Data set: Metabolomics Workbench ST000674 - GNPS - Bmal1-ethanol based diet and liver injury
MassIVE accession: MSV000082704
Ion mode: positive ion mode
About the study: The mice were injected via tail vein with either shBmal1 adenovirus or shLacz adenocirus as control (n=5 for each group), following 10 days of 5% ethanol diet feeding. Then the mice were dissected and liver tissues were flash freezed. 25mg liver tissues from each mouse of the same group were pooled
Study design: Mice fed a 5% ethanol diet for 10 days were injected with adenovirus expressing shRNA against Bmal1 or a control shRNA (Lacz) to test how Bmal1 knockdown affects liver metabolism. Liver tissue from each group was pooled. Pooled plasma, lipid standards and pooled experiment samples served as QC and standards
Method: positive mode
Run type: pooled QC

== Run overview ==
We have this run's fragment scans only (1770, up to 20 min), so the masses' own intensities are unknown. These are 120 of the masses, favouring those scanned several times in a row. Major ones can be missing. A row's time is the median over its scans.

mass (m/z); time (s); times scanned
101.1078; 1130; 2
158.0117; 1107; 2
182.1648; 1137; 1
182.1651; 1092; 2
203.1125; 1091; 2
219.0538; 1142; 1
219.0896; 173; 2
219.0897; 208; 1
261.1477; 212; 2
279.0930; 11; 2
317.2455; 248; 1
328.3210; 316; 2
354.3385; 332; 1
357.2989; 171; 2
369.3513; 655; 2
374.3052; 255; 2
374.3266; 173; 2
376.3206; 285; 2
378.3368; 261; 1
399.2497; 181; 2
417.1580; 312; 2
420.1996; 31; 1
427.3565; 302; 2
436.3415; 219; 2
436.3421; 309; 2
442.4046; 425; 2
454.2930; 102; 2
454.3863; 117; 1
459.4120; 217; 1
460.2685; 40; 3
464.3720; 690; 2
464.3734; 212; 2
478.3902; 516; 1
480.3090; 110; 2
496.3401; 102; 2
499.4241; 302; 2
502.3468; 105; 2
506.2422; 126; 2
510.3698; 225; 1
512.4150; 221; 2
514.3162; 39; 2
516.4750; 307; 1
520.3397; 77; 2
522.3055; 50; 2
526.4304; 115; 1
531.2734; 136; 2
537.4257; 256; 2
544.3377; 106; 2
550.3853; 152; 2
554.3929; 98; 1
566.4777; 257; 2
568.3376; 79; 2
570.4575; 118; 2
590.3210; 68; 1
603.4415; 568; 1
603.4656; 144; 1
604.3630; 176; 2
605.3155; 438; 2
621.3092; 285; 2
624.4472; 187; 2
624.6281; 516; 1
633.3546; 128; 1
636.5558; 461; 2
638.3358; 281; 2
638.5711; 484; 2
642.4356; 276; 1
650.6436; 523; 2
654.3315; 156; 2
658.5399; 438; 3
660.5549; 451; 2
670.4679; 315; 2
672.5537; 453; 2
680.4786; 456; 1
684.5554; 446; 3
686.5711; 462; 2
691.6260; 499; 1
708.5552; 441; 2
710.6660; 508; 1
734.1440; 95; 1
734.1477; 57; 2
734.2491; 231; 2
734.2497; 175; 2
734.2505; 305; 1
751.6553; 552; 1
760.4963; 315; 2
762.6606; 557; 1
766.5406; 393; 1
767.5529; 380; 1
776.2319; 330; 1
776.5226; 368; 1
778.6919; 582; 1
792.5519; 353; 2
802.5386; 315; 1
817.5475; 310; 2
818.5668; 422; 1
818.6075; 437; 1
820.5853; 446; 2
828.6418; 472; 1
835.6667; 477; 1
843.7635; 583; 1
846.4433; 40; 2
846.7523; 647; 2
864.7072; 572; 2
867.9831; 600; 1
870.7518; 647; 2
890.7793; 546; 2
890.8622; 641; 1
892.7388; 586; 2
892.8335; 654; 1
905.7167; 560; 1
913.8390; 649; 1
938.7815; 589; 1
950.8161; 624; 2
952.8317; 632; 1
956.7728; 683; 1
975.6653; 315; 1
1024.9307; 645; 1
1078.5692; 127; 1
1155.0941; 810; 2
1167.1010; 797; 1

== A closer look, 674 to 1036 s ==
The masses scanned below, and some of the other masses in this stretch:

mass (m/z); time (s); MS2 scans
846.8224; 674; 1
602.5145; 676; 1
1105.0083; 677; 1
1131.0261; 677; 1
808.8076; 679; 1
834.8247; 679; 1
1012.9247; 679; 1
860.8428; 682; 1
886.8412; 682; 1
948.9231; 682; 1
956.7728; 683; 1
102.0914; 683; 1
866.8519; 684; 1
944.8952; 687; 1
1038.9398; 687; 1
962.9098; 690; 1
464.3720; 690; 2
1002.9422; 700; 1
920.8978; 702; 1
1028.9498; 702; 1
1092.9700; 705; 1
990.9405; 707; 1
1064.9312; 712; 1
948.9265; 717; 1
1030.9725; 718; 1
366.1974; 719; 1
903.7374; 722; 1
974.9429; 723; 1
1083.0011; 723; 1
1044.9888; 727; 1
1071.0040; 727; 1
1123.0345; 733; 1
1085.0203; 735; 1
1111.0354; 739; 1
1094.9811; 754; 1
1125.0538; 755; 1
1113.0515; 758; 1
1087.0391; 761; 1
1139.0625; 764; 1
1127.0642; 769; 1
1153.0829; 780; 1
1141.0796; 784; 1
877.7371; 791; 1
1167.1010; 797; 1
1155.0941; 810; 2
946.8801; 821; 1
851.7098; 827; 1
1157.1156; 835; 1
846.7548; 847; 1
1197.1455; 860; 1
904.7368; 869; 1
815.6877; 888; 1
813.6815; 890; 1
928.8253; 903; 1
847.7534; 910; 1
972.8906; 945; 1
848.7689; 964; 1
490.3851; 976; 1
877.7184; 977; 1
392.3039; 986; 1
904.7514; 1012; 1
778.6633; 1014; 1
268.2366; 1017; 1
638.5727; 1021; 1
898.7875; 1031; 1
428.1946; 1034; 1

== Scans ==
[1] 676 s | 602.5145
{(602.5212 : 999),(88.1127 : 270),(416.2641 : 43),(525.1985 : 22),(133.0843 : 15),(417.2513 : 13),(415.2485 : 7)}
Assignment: Small ions: 88.1127 C5H14N+. Formula candidates: C38H68NO4+ 0.41. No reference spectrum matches.

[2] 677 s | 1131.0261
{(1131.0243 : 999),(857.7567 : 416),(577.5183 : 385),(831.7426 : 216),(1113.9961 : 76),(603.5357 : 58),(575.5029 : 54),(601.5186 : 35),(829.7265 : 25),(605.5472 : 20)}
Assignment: Ion C71H136NO8+, likely [M+NH4]+ of C71H132O8; structure open. Confidence 0.85. Class: Glycerolipids.
Annotated peaks:
829.7265 C53H97O6+
831.7426 C53H99O6+
857.7567 C55H101O6+
1113.9961 C71H133O8+ (loss of NH3)
1131.0243 precursor

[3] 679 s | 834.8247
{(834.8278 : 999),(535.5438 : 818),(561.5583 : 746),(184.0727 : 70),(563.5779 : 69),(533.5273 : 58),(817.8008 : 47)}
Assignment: Tentative composition C54H108NO4+. Confidence 0.63. Class: Fatty Acyls.
Annotated peaks:
533.5273 C36H69O2+
535.5438 C36H71O2+
561.5583 C38H73O2+
563.5779 C38H75O2+
817.8008 C54H105O4+ (loss of NH3)
834.8278 precursor

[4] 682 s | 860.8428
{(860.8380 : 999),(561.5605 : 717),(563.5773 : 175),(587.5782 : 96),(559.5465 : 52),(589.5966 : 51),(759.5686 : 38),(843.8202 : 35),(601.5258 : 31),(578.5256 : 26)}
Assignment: Tentative composition C56H110NO4+. Confidence 0.52.
Annotated peaks:
559.5465 C38H71O2+
561.5605 C38H73O2+
563.5773 C38H75O2+
587.5782 C40H75O2+
843.8202 C56H107O4+ (loss of NH3)
860.8380 precursor

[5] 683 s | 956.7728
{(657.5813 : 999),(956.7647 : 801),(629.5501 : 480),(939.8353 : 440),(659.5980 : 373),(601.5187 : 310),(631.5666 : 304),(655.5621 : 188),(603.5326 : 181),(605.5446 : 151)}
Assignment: Tentative composition C62H102NO6+. Confidence 0.76.
Annotated peaks:
601.5187 C39H69O4+
603.5326 C39H71O4+
629.5501 C41H73O4+
631.5666 C41H75O4+
657.5813 C43H77O4+
659.5980 C43H79O4+
956.7647 precursor

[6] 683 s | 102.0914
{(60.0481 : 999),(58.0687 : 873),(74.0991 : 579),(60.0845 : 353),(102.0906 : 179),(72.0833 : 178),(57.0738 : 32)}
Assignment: Tentative composition C5H12NO+.

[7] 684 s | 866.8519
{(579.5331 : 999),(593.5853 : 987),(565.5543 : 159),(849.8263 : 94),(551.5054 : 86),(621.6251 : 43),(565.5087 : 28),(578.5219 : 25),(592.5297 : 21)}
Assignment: Formula: undetermined. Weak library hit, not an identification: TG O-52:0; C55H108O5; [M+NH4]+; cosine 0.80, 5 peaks.

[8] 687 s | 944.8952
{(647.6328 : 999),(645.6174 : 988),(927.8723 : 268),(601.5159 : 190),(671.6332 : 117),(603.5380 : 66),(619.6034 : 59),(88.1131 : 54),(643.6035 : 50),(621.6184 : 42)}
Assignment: Tentative composition C61H118NO5+.
Annotated peaks:
603.5380 C39H71O4+
619.6034 C41H79O3+
621.6184 C41H81O3+
643.6035 C43H79O3+
645.6174 C43H81O3+
647.6328 C43H83O3+
671.6332 C45H83O3+
927.8723 C61H115O5+ (loss of NH3)

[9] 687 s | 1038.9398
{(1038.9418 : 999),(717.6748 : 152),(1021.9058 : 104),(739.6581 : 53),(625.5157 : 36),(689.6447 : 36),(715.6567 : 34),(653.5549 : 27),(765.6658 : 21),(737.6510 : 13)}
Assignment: Tentative composition C67H124NO6+.
Annotated peaks:
625.5157 C41H69O4+
653.5549 C43H73O4+
689.6447 C45H85O4+
715.6567 C47H87O4+
717.6748 C47H89O4+
739.6581 C49H87O4+
765.6658 C50H87NO4+•
1038.9418 precursor

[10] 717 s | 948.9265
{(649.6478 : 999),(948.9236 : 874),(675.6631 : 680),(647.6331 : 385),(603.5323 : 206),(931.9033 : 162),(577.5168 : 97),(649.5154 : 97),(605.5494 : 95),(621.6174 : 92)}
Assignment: Mass differences fit NH3 to 931.9033. Formula: undetermined. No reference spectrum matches. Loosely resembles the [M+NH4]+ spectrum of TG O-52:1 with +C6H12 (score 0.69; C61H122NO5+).

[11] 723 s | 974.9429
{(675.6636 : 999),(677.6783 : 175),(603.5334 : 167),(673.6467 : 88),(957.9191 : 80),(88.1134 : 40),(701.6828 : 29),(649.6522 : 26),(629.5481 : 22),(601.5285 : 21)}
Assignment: Tentative composition C63H124NO5+.
Annotated peaks:
673.6467 C45H85O3+
675.6636 C45H87O3+
677.6783 C45H89O3+
957.9191 C63H121O5+ (loss of NH3)

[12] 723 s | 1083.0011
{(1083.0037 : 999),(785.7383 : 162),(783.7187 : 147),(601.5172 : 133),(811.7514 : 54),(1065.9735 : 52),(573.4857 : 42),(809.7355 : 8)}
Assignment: Tentative composition C70H132NO6+. Confidence 0.58.
Annotated peaks:
601.5172 C39H69O4+
783.7187 C52H95O4+
785.7383 C52H97O4+
809.7355 C54H97O4+
811.7514 C54H99O4+
1065.9735 C70H129O6+ (loss of NH3)
1083.0037 precursor

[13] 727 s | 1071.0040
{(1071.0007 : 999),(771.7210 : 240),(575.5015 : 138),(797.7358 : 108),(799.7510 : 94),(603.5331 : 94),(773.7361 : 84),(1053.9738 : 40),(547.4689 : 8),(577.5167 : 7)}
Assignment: Tentative composition C69H132NO6+.
Annotated peaks:
603.5331 C39H71O4+
771.7210 C51H95O4+
773.7361 C51H97O4+
797.7358 C53H97O4+
799.7510 C53H99O4+
1053.9738 C69H129O6+ (loss of NH3)
1071.0007 precursor

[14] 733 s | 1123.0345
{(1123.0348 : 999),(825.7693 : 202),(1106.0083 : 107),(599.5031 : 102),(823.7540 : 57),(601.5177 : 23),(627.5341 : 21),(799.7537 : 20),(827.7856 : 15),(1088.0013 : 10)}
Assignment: Tentative composition C73H136NO6+.
Annotated peaks:
627.5341 C41H71O4+
799.7537 C53H99O4+
823.7540 C55H99O4+
825.7693 C55H101O4+
827.7856 C55H103O4+
1088.0013 C73H131O5+ (loss of H2O + NH3)
1106.0083 C73H133O6+ (loss of NH3)
1123.0348 precursor

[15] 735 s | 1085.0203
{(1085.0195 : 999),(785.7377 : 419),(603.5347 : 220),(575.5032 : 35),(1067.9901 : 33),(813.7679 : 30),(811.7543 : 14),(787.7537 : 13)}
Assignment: Tentative composition C70H134NO6+.
Annotated peaks:
603.5347 C39H71O4+
785.7377 C52H97O4+
813.7679 C54H101O4+
1067.9901 C70H131O6+ (loss of NH3)
1085.0195 precursor

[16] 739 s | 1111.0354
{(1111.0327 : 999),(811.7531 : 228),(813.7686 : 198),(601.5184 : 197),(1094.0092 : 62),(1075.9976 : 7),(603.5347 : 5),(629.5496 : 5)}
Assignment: Tentative composition C72H136NO6+.
Annotated peaks:
811.7531 C54H99O4+
813.7686 C54H101O4+
1094.0092 C72H133O6+ (loss of NH3)
1111.0327 precursor

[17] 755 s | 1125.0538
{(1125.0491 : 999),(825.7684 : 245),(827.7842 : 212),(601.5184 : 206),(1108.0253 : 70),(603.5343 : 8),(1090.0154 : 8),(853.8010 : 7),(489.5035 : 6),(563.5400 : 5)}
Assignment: Tentative composition C73H138NO6+.
Annotated peaks:
825.7684 C55H101O4+
827.7842 C55H103O4+
1108.0253 C73H135O6+ (loss of NH3)
1125.0491 precursor

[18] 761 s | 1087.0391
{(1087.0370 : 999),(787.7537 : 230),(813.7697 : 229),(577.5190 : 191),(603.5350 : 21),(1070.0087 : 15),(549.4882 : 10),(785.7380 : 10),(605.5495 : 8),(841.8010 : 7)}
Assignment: Ion C70H136NO6+, likely [M+NH4]+ of C70H132O6; structure open. Confidence 0.83. Class: Glycerolipids.
Annotated peaks:
603.5350 C39H71O4+
785.7380 C52H97O4+
787.7537 C52H99O4+
813.7697 C54H101O4+
1070.0087 C70H133O6+ (loss of NH3)
1087.0370 precursor

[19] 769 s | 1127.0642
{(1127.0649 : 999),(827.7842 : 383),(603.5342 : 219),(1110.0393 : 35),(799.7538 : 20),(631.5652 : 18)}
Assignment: Tentative composition C73H140NO6+.
Annotated peaks:
631.5652 C41H75O4+
799.7538 C53H99O4+
827.7842 C55H103O4+
1110.0393 C73H137O6+ (loss of NH3)
1127.0649 precursor

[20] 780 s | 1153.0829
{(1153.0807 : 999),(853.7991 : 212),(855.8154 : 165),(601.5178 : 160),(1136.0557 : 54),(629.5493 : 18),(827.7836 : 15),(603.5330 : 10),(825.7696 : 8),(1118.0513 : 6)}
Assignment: Tentative composition C75H142NO6+.
Annotated peaks:
827.7836 C55H103O4+
853.7991 C57H105O4+
855.8154 C57H107O4+
1136.0557 C75H139O6+ (loss of NH3)
1153.0807 precursor

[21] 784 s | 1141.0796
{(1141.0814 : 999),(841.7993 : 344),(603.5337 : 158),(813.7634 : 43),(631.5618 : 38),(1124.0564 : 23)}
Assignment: Tentative composition C74H142NO6+.
Annotated peaks:
841.7993 C56H105O4+
1124.0564 C74H139O6+ (loss of NH3)
1141.0814 precursor

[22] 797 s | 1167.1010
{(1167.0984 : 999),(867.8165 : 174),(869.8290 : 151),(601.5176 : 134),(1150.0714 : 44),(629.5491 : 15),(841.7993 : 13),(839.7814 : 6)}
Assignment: Tentative composition C76H144NO6+.
Annotated peaks:
841.7993 C56H105O4+
867.8165 C58H107O4+
869.8290 C58H109O4+
1150.0714 C76H141O6+ (loss of NH3)
1167.0984 precursor

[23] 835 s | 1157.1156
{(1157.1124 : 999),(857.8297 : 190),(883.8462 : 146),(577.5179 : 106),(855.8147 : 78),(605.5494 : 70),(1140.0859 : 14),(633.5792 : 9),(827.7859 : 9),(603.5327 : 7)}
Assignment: Tentative composition C75H146NO6+.
Annotated peaks:
827.7859 C55H103O4+
855.8147 C57H107O4+
857.8297 C57H109O4+
883.8462 C59H111O4+
1140.0859 C75H143O6+ (loss of NH3)
1157.1124 precursor

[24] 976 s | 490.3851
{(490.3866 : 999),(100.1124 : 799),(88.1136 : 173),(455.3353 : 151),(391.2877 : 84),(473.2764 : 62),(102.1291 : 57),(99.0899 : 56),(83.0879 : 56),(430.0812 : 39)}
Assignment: Tentative composition C30H52NO4+. A better scan would help confirm this. Confidence 0.68.
Annotated peaks:
100.1124 C6H14N+
490.3866 precursor

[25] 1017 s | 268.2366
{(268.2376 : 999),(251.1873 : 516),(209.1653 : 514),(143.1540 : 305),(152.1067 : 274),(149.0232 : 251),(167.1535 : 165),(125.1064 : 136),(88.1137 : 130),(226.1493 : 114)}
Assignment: Small ions: 143.1540 C8H19N2+. Formula: undetermined. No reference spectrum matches.

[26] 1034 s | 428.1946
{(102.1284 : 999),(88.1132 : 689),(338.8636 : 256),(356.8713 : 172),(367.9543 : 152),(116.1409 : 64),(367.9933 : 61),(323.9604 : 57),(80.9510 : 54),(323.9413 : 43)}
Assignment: Small ions: 102.1284 C6H16N+, 88.1132 C5H14N+. Formula: undetermined. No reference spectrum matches.

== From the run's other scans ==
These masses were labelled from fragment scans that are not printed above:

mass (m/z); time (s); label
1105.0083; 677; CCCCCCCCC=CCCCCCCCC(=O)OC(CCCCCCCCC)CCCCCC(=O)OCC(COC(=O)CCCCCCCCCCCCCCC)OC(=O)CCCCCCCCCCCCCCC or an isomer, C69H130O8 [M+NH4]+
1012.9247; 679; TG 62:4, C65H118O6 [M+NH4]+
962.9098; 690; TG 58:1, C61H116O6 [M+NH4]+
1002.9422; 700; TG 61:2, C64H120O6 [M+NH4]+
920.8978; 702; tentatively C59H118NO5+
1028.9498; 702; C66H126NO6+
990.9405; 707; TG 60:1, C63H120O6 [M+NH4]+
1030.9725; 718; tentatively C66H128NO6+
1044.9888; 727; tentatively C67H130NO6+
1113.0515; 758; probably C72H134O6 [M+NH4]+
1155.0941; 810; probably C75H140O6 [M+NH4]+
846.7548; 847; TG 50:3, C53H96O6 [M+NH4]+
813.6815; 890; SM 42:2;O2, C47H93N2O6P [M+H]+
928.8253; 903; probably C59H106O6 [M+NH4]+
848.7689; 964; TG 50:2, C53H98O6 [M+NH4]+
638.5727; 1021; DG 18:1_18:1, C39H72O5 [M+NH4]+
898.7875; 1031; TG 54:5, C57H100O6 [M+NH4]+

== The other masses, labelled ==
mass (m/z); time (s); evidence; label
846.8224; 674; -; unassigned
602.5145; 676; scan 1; unassigned
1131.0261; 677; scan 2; probably C71H132O8 [M+NH4]+
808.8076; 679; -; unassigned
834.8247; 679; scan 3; tentatively C54H108NO4+
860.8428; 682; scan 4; tentatively C56H110NO4+
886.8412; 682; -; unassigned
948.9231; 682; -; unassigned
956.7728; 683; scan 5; tentatively C62H102NO6+
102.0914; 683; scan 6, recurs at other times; tentatively C5H12NO+ (perhaps background, or a peak's tail)
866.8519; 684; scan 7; unassigned
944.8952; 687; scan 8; tentatively C61H118NO5+
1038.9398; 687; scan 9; tentatively C67H124NO6+
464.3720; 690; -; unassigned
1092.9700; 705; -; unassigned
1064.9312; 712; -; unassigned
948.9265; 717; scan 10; unassigned
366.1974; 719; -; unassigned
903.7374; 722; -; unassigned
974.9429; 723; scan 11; tentatively C63H124NO5+
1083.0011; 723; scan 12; tentatively C70H132NO6+
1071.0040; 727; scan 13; tentatively C69H132NO6+
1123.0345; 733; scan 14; tentatively C73H136NO6+
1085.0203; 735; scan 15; tentatively C70H134NO6+
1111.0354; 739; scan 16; tentatively C72H136NO6+
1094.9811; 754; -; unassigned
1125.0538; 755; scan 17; tentatively C73H138NO6+
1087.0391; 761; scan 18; probably C70H132O6 [M+NH4]+
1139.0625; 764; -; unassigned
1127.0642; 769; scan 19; tentatively C73H140NO6+
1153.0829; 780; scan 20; tentatively C75H142NO6+
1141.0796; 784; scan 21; tentatively C74H142NO6+
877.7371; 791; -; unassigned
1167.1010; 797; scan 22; tentatively C76H144NO6+
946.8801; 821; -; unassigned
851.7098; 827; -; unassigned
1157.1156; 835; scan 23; tentatively C75H146NO6+
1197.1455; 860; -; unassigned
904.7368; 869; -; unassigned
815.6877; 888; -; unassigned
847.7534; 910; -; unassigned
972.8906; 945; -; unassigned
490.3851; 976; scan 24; tentatively C30H52NO4+
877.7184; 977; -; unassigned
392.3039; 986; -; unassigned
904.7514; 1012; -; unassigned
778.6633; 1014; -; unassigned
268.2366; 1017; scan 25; unassigned
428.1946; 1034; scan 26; unassigned